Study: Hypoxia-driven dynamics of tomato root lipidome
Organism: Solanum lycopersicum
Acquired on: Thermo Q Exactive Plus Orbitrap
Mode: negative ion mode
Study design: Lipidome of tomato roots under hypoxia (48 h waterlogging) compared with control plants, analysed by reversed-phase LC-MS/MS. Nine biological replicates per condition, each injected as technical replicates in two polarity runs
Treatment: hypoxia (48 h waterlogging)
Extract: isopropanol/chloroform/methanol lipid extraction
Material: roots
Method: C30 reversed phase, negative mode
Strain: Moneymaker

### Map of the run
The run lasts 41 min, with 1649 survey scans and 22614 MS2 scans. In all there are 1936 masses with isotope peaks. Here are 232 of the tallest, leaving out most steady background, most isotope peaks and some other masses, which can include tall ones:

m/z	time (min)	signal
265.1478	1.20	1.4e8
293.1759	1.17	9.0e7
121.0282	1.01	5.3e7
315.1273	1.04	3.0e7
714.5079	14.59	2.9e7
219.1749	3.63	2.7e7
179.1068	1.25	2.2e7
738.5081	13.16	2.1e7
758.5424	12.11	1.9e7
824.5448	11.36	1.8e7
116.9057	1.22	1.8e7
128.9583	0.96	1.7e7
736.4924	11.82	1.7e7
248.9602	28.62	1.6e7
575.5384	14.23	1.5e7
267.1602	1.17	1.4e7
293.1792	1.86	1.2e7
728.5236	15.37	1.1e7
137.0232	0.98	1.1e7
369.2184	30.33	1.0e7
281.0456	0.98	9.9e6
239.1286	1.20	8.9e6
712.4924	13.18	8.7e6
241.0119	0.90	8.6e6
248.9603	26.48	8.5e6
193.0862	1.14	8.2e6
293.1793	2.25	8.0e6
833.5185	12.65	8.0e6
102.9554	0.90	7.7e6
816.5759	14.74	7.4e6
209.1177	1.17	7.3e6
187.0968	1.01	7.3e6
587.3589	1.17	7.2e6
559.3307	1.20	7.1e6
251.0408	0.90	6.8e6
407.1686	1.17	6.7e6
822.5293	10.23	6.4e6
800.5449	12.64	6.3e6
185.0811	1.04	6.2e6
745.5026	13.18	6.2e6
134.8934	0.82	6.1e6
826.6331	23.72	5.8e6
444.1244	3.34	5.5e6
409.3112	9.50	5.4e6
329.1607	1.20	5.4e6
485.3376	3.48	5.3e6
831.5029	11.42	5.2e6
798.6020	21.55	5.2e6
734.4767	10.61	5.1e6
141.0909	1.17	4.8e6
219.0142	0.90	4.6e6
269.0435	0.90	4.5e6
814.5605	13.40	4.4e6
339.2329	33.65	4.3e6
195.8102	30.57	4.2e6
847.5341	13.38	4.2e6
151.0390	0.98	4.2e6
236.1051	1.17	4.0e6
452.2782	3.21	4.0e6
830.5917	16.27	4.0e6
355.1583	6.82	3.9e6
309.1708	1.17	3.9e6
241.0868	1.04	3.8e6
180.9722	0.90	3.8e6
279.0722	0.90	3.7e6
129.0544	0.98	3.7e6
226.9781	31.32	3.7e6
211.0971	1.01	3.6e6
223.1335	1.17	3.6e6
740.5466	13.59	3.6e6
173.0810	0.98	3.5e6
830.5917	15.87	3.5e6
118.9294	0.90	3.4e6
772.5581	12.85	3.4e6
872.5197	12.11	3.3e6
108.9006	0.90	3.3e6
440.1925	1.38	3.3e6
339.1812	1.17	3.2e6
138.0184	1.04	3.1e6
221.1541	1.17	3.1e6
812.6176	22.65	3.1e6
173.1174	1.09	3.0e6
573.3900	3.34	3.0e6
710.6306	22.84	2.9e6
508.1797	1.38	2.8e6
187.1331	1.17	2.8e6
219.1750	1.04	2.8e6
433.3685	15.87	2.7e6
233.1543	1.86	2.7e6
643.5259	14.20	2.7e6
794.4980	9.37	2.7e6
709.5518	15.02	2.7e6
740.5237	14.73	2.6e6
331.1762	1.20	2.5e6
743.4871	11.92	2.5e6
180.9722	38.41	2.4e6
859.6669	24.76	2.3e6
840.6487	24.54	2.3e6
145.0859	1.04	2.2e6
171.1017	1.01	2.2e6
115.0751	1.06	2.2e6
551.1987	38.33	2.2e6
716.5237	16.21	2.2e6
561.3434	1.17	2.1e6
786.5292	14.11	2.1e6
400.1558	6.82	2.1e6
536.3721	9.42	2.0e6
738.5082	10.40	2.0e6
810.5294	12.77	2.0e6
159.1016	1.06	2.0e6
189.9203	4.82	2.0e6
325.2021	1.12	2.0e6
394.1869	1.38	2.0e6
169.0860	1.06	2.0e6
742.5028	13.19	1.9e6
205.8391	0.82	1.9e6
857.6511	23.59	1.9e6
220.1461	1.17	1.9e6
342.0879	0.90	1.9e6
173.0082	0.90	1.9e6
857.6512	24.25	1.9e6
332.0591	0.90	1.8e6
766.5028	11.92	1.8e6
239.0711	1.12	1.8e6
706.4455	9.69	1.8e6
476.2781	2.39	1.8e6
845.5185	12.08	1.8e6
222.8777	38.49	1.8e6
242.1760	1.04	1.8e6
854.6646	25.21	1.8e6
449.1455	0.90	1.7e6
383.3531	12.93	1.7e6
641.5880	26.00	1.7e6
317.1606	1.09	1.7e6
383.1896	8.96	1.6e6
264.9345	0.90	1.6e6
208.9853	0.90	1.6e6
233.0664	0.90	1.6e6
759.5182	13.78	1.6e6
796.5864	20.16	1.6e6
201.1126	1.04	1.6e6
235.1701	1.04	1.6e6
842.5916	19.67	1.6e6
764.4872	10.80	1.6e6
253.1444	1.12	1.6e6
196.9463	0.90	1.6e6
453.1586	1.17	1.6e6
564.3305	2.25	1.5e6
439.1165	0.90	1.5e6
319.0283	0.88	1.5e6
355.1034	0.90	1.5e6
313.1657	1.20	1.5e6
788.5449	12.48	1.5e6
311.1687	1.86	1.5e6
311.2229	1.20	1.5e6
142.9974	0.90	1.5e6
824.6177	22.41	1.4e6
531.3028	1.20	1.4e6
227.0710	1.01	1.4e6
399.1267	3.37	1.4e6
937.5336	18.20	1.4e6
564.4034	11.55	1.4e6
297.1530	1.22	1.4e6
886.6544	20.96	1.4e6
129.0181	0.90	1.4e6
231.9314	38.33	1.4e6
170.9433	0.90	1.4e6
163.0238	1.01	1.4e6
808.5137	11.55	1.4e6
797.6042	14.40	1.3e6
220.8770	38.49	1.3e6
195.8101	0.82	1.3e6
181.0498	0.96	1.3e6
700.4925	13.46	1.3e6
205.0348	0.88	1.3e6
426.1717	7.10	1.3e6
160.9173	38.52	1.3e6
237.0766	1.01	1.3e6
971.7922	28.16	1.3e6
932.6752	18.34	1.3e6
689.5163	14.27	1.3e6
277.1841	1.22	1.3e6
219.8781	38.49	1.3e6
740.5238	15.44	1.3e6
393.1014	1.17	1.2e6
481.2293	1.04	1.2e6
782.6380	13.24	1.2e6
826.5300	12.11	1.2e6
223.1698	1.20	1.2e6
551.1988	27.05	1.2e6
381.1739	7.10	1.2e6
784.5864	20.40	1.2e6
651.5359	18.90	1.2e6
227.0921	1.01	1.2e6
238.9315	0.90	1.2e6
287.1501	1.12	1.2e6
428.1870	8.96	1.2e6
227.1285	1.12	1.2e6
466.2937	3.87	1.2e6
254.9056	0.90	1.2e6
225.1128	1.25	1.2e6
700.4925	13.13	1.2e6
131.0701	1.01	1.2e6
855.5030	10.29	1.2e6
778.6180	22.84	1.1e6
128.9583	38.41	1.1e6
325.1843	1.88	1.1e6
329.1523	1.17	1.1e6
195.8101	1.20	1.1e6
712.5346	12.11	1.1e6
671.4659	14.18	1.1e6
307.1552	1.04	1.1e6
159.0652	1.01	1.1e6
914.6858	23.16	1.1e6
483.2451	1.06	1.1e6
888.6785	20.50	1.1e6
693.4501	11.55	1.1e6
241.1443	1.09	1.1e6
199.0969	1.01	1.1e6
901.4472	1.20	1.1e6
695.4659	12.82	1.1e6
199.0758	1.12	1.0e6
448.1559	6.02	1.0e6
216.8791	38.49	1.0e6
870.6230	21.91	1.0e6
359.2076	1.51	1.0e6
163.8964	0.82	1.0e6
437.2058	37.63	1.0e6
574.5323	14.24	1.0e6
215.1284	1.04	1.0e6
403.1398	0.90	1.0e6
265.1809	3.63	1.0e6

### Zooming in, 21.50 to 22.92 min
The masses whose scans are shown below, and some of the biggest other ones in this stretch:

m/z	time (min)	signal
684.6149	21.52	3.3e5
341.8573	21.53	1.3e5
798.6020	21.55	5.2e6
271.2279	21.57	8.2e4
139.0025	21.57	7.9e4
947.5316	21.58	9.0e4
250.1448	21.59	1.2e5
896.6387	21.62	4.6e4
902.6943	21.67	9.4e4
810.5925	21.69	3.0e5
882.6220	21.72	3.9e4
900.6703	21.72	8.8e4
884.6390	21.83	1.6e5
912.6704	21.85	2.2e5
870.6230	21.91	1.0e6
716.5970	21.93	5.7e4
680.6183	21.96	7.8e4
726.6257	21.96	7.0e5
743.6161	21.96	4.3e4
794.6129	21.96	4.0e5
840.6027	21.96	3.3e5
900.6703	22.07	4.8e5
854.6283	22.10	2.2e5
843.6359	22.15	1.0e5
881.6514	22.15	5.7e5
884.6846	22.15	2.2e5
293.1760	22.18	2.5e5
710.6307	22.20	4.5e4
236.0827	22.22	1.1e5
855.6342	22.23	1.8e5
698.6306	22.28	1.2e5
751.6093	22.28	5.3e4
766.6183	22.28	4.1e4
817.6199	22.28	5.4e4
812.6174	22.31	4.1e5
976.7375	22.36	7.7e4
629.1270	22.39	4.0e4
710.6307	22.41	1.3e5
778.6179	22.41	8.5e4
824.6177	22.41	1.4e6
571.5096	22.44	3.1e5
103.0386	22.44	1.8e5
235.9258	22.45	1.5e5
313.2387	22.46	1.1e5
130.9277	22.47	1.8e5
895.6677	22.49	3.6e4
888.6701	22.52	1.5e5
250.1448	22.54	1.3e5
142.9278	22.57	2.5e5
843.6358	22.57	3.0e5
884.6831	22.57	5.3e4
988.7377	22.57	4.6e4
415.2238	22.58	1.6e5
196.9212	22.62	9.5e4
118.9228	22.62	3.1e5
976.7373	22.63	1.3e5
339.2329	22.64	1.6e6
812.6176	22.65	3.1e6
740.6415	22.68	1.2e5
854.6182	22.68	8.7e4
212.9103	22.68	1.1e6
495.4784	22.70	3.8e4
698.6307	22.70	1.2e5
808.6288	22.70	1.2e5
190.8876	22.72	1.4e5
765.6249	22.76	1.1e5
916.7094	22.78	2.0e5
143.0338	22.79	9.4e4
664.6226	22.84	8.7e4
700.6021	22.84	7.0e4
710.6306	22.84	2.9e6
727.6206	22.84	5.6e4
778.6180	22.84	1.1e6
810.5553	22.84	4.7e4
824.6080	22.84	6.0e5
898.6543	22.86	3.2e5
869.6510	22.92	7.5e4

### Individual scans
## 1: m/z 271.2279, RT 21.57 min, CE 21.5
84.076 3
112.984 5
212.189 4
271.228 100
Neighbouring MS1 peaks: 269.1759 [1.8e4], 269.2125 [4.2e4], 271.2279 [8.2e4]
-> Ion formula probably C16H31O3-.

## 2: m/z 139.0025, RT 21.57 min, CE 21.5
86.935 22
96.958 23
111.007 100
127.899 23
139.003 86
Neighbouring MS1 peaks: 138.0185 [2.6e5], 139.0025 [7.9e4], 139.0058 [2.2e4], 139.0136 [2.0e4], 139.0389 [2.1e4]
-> C6H3O4-; most likely C6H4O4 as [M-H]-. No structure assigned.

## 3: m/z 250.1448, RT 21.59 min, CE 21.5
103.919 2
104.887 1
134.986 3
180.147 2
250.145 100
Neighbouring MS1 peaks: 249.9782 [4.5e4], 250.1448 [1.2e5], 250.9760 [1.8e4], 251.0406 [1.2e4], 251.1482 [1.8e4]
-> Reads as inorganic or metal-containing ion. A better scan would help confirm this. Confidence 0.78.

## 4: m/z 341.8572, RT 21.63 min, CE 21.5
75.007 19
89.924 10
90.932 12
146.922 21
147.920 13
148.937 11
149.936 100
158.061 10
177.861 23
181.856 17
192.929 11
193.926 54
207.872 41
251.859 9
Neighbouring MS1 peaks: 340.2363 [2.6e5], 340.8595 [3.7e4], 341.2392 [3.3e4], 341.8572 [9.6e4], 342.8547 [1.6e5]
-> Reads as inorganic or metal-containing ion. Confidence 0.80.

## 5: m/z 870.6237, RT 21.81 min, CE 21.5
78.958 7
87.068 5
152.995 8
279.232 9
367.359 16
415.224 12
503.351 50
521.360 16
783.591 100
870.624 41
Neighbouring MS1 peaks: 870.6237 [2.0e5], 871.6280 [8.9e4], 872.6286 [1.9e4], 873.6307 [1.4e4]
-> C48H89NO10P-; most likely C48H90NO10P as [M-H]-. No structure assigned. Confidence 0.99. Class: Glycerophospholipids.
Peak formulas, by exact mass:
  870.624: C48H89NO10P- precursor
  783.591: C45H84O8P- (loss of C3H5NO2)
  521.360: C27H54O7P-
  503.351: C27H52O6P-
  415.224: C21H36O6P-
  367.359: C24H47O2-
  279.232: C18H31O2-

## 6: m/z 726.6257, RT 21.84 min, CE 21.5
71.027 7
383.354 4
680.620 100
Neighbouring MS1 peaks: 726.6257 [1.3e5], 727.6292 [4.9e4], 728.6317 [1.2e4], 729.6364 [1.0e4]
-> The ion is C43H84NO7-. Confidence 1.00. Class: Sphingolipids.
Peak formulas, by exact mass:
  680.620: C42H82NO5- (loss of CH2O2)

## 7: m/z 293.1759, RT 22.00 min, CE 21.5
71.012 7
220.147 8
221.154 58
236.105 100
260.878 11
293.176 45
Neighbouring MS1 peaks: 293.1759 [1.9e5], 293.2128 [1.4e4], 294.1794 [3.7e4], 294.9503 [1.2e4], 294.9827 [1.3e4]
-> C17H25O4-; most likely C17H26O4 as [M-H]-. No structure assigned. Confidence 0.99.
Candidates for C17H26O4 [M-H]-, with the chance of each:
  CC(C)(C)C1=CC(O)(CCC(=O)O)C=C(C(C)(C)C)C1=O 37%
  CCOC(=O)C1=CC(O)(C(C)(C)C)C(=O)C(C(C)(C)C)=C1 4%
  (3,5-ditert-butyl-4-hydroxyphenyl) 3-hydroxypropanoate, CC(C)(C)c1cc(OC(=O)CCO)cc(C(C)(C)C)c1O 4%
  something else 55%
Peak formulas, by exact mass:
  293.176: C17H25O4- precursor
  236.105: C13H16O4-•
  221.154: C14H21O2- (loss of C3H4O2)

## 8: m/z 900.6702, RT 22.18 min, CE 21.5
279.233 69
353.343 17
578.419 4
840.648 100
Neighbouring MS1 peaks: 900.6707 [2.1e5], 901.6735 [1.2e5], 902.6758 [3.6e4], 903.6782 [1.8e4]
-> Lipid: PC 18:2_23:0 (C49H94NO8P, [M+HCOO]-).
Peak formulas, by exact mass:
  840.648: C48H91NO8P- (loss of C2H4O2)
  578.419: C30H61NO7P-
  353.343: C23H45O2-
  279.233: C18H31O2-

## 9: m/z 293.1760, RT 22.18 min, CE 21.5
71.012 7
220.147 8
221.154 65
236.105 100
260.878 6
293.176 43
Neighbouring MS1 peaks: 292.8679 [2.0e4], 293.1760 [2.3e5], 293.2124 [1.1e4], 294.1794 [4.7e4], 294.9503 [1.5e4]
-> C17H25O4-; most likely C17H26O4 as [M-H]-. No structure assigned. Confidence 0.99.
Candidates for C17H26O4 [M-H]-, with the chance of each:
  CC(C)(C)C1=CC(O)(CCC(=O)O)C=C(C(C)(C)C)C1=O 37%
  CCOC(=O)C1=CC(O)(C(C)(C)C)C(=O)C(C(C)(C)C)=C1 4%
  (3,5-ditert-butyl-4-hydroxyphenyl) 3-hydroxypropanoate, CC(C)(C)c1cc(OC(=O)CCO)cc(C(C)(C)C)c1O 4%
  something else 55%
Peak formulas, by exact mass:
  293.176: C17H25O4- precursor
  236.105: C13H16O4-•
  221.154: C14H21O2- (loss of C3H4O2)

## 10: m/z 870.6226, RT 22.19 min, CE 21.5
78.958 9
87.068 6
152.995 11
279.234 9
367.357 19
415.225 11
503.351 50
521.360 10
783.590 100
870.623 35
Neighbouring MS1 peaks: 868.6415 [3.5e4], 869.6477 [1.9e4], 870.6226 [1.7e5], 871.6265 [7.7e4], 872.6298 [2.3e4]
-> C48H89NO10P-; most likely C48H90NO10P as [M-H]-. No structure assigned. Confidence 0.99. Class: Glycerophospholipids.
Peak formulas, by exact mass:
  870.623: C48H89NO10P- precursor
  783.590: C45H84O8P- (loss of C3H5NO2)
  521.360: C27H54O7P-
  503.351: C27H52O6P-
  415.225: C21H36O6P-
  367.357: C24H47O2-
  279.234: C18H31O2-
  152.995: C3H6O5P-

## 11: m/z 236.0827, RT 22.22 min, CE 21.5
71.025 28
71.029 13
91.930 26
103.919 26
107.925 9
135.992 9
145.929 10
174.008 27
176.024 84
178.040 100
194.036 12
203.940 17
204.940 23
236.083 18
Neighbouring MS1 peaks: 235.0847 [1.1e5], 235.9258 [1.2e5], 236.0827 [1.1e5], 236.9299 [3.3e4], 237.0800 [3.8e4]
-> No confident match or formula. The spectrum may be mixed.

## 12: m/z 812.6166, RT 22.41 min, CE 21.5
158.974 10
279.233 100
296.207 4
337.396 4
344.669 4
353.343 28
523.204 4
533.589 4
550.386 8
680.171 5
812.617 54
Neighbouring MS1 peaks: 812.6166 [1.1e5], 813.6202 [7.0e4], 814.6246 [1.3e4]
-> The ion is C46H87NO8P-. Confidence 1.00. Class: Glycerophospholipids.
Peak formulas, by exact mass:
  812.617: C46H87NO8P- precursor
  550.386: C28H57NO7P-
  353.343: C23H45O2-
  279.233: C18H31O2-

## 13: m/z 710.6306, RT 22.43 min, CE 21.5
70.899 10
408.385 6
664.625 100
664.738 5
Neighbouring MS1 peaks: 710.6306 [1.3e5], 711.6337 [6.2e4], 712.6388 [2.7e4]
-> The ion is C43H84NO6-. Confidence 1.00. Class: Sphingolipids.
Peak formulas, by exact mass:
  664.625: C42H82NO4- (loss of CH2O2)
  408.385: C26H50NO2-

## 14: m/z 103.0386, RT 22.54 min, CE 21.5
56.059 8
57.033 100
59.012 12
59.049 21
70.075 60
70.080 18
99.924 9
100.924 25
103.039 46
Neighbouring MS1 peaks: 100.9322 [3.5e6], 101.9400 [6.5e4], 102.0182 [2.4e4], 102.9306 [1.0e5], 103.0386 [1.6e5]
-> Neutral losses: CO2 to 59.049, CH2O2 to 57.033.

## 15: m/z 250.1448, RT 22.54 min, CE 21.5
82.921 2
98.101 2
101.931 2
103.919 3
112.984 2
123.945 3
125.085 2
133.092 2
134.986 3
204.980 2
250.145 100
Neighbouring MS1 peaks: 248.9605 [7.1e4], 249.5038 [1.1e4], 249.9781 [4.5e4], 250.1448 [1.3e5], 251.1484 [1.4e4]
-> Reads as inorganic or metal-containing ion. Confidence 0.80.

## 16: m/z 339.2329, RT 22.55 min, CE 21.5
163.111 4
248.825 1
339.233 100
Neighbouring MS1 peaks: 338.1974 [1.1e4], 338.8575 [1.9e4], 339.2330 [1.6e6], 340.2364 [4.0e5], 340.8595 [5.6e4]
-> Likely 2,2`-Methylenebis(6-tert-butyl-p-cresol), Cc1cc(Cc2cc(C)cc(C(C)(C)C)c2O)c(O)c(C(C)(C)C)c1 (C23H32O2, [M-H]-).

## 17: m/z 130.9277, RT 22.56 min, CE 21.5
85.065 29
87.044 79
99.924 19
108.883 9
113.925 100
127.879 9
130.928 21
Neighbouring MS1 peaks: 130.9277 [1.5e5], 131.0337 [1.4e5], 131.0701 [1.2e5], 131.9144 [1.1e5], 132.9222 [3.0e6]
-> Reads as inorganic or metal-containing ion. Confidence 0.80. The spectrum may be mixed.

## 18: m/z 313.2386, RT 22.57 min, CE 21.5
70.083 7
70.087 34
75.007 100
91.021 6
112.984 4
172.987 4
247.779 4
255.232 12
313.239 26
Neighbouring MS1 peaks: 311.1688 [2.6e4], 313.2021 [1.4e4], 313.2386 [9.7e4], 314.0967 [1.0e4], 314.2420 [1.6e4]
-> The ion is C18H33O4-. Much of the strong signal is not assigned to this ion.

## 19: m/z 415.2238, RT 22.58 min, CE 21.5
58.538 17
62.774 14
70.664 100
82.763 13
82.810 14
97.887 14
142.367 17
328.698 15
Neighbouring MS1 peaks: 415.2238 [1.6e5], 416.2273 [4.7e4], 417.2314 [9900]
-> Ion formula probably C23H31N2O5-. A better scan would help confirm this. Much of the strong signal is not assigned to this ion.

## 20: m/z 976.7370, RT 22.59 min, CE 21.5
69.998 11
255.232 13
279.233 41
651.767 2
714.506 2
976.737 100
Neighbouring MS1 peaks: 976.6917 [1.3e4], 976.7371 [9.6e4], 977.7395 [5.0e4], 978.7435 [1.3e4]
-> C57H103NO9P-; most likely C57H104NO9P as [M-H]-. No structure assigned. Confidence 0.97. Class: Glycerophospholipids.
Peak formulas, by exact mass:
  976.737: C57H103NO9P- precursor
  714.506: C39H73NO8P-
  279.233: C18H31O2-
  255.232: C16H31O2-

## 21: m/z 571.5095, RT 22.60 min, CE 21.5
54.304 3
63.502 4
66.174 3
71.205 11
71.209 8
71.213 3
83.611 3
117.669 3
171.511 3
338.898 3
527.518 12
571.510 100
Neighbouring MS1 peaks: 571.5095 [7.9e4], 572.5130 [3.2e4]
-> Ion formula probably C38H67O3-. A better scan would help confirm this.

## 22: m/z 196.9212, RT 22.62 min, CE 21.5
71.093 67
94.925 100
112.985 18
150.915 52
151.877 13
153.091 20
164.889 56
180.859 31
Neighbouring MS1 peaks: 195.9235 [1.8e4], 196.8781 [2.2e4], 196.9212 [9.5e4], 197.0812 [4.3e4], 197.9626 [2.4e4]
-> Reads as inorganic or metal-containing ion. Confidence 0.80.

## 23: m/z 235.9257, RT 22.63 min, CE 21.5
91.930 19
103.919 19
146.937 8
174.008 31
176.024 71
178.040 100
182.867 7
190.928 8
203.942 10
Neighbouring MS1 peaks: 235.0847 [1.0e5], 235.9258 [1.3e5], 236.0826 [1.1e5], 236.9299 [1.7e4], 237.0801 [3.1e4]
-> Reads as inorganic or metal-containing ion. A better scan would help confirm this. Confidence 0.78. The spectrum may be mixed.

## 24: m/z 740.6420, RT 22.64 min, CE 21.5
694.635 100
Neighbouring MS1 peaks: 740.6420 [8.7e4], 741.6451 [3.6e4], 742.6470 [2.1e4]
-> Ion formula probably C44H86NO7-. Confidence 0.88.
Peak formulas, by exact mass:
  694.635: C43H84NO5- (loss of CH2O2)

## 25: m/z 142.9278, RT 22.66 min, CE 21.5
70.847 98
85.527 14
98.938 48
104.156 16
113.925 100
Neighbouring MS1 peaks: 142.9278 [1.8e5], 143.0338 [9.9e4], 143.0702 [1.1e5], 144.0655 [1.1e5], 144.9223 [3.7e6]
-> Reads as inorganic or metal-containing ion. A better scan would help confirm this. Confidence 0.78. The spectrum may be mixed.

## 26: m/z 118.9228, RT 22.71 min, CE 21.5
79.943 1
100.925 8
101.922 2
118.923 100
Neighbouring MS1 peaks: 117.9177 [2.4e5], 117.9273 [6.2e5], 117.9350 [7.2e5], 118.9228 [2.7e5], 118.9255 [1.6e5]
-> Reads as inorganic or metal-containing ion. A better scan would help confirm this. Confidence 0.78. The spectrum may be mixed.

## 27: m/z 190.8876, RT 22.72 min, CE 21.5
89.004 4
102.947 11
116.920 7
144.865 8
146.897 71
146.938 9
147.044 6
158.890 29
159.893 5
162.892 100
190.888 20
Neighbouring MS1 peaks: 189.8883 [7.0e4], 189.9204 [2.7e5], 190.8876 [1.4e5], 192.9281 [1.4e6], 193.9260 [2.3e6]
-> Reads as inorganic or metal-containing ion. Confidence 0.80. The spectrum may be mixed.

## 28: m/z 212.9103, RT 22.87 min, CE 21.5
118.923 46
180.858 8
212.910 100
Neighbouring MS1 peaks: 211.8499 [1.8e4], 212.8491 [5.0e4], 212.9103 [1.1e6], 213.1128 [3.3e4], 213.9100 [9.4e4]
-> Reads as inorganic or metal-containing ion. Confidence 0.80.

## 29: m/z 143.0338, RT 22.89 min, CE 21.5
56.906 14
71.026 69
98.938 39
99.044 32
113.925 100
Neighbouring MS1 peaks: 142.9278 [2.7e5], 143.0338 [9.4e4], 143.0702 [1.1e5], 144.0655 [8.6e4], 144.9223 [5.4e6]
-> Reads as inorganic or metal-containing ion. Confidence 0.80. The spectrum may be mixed.

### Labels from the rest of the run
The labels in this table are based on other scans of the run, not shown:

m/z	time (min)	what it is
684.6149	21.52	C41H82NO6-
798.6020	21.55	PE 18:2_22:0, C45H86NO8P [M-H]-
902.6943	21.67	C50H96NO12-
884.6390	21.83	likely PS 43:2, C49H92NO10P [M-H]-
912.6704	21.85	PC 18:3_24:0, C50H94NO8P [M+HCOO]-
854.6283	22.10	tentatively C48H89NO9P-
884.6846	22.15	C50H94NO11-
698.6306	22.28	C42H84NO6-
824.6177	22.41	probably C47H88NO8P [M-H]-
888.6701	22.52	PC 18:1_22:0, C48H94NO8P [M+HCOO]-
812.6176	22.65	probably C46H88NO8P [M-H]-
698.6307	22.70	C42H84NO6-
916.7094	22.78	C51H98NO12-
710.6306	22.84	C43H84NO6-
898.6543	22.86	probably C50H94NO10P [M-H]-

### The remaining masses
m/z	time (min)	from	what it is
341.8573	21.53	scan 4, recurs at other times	probably an inorganic or metal-containing ion (perhaps background, or a peak's tail)
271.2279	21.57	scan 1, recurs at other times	tentatively C16H31O3- (perhaps background, or a peak's tail)
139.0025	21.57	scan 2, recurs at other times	probably C6H4O4 [M-H]- (perhaps background, or a peak's tail)
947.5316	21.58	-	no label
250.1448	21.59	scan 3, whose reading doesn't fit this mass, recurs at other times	no label (perhaps background, or a peak's tail)
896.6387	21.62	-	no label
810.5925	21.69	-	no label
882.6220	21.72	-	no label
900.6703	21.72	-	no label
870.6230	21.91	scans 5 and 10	probably C48H90NO10P [M-H]-
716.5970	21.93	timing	probably [M+Cl]- of the molecule that gives 726.6257 (C42H83NO5)
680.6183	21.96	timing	probably [M-H]- of the molecule that gives 726.6257 (C42H83NO5)
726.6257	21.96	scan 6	C43H84NO7-, which with 680.6183, 716.5970, 743.6161 and 794.6129 fits [M+HCOO]- of C42H83NO5
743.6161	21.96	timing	probably [M+NO3]- of the molecule that gives 726.6257 (C42H83NO5)
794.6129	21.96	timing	probably [M+HCOO+HCOONa]- of the molecule that gives 726.6257 (C42H83NO5)
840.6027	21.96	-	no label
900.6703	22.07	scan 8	PC 18:2_23:0, C49H94NO8P [M+HCOO]-
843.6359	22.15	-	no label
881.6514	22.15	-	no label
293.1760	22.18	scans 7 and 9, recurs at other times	probably C17H26O4 [M-H]- (perhaps background, or a peak's tail)
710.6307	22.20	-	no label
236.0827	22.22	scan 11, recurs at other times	no label (perhaps background, or a peak's tail)
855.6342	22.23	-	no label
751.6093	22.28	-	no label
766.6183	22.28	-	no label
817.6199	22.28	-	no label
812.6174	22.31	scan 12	C46H87NO8P-
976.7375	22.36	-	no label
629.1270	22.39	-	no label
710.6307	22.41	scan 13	C43H84NO6-
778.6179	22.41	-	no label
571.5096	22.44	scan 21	tentatively C38H67O3-
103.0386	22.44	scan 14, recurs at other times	no label (perhaps background, or a peak's tail)
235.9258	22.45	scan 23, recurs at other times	probably an inorganic or metal-containing ion (perhaps background, or a peak's tail)
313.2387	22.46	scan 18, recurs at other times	probably C18H33O4- (the spectrum may be mixed) (perhaps background, or a peak's tail)
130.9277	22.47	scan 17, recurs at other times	probably an inorganic or metal-containing ion (perhaps background, or a peak's tail)
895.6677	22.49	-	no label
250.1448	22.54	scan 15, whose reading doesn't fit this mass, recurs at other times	no label (perhaps background, or a peak's tail)
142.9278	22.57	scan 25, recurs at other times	probably an inorganic or metal-containing ion (perhaps background, or a peak's tail)
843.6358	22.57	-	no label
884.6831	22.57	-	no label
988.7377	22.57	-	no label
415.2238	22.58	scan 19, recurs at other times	tentatively C23H31N2O5- (the spectrum may be mixed) (perhaps background, or a peak's tail)
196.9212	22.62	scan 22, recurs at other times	probably an inorganic or metal-containing ion (perhaps background, or a peak's tail)
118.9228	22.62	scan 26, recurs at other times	probably an inorganic or metal-containing ion (perhaps background, or a peak's tail)
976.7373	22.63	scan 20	probably C57H104NO9P [M-H]-
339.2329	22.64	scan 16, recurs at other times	likely 2,2`-Methylenebis(6-tert-butyl-p-cresol), C23H32O2 [M-H]-, usually a lab contaminant (perhaps background, or a peak's tail)
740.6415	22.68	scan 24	tentatively C44H86NO7-
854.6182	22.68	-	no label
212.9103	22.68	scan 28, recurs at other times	probably an inorganic or metal-containing ion (perhaps background, or a peak's tail)
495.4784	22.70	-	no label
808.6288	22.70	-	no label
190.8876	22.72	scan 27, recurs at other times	probably an inorganic or metal-containing ion (perhaps background, or a peak's tail)
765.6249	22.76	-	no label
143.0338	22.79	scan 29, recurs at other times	probably an inorganic or metal-containing ion (perhaps background, or a peak's tail)
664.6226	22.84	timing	probably [M-H]- of the molecule that gives 710.6306 (C42H83NO4)
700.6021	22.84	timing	probably [M+Cl]- of the molecule that gives 710.6306 (C42H83NO4)
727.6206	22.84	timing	probably [M+NO3]- of the molecule that gives 710.6306 (C42H83NO4)
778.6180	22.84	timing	probably [M+HCOO+HCOONa]- of the molecule that gives 710.6306 (C42H83NO4)
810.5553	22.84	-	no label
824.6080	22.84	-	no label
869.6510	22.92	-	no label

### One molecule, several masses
- At 21.96 min, 5 masses probably come from one molecule, C42H83NO5: 726.6257 [M+HCOO]-, 680.6183 [M-H]-, 716.5970 [M+Cl]-, 743.6161 [M+NO3]- and 794.6129 [M+HCOO+HCOONa]-.
- At 22.84 min, 5 masses probably come from one molecule, C42H83NO4: 710.6306 [M+HCOO]-, 664.6226 [M-H]-, 700.6021 [M+Cl]-, 727.6206 [M+NO3]- and 778.6180 [M+HCOO+HCOONa]-.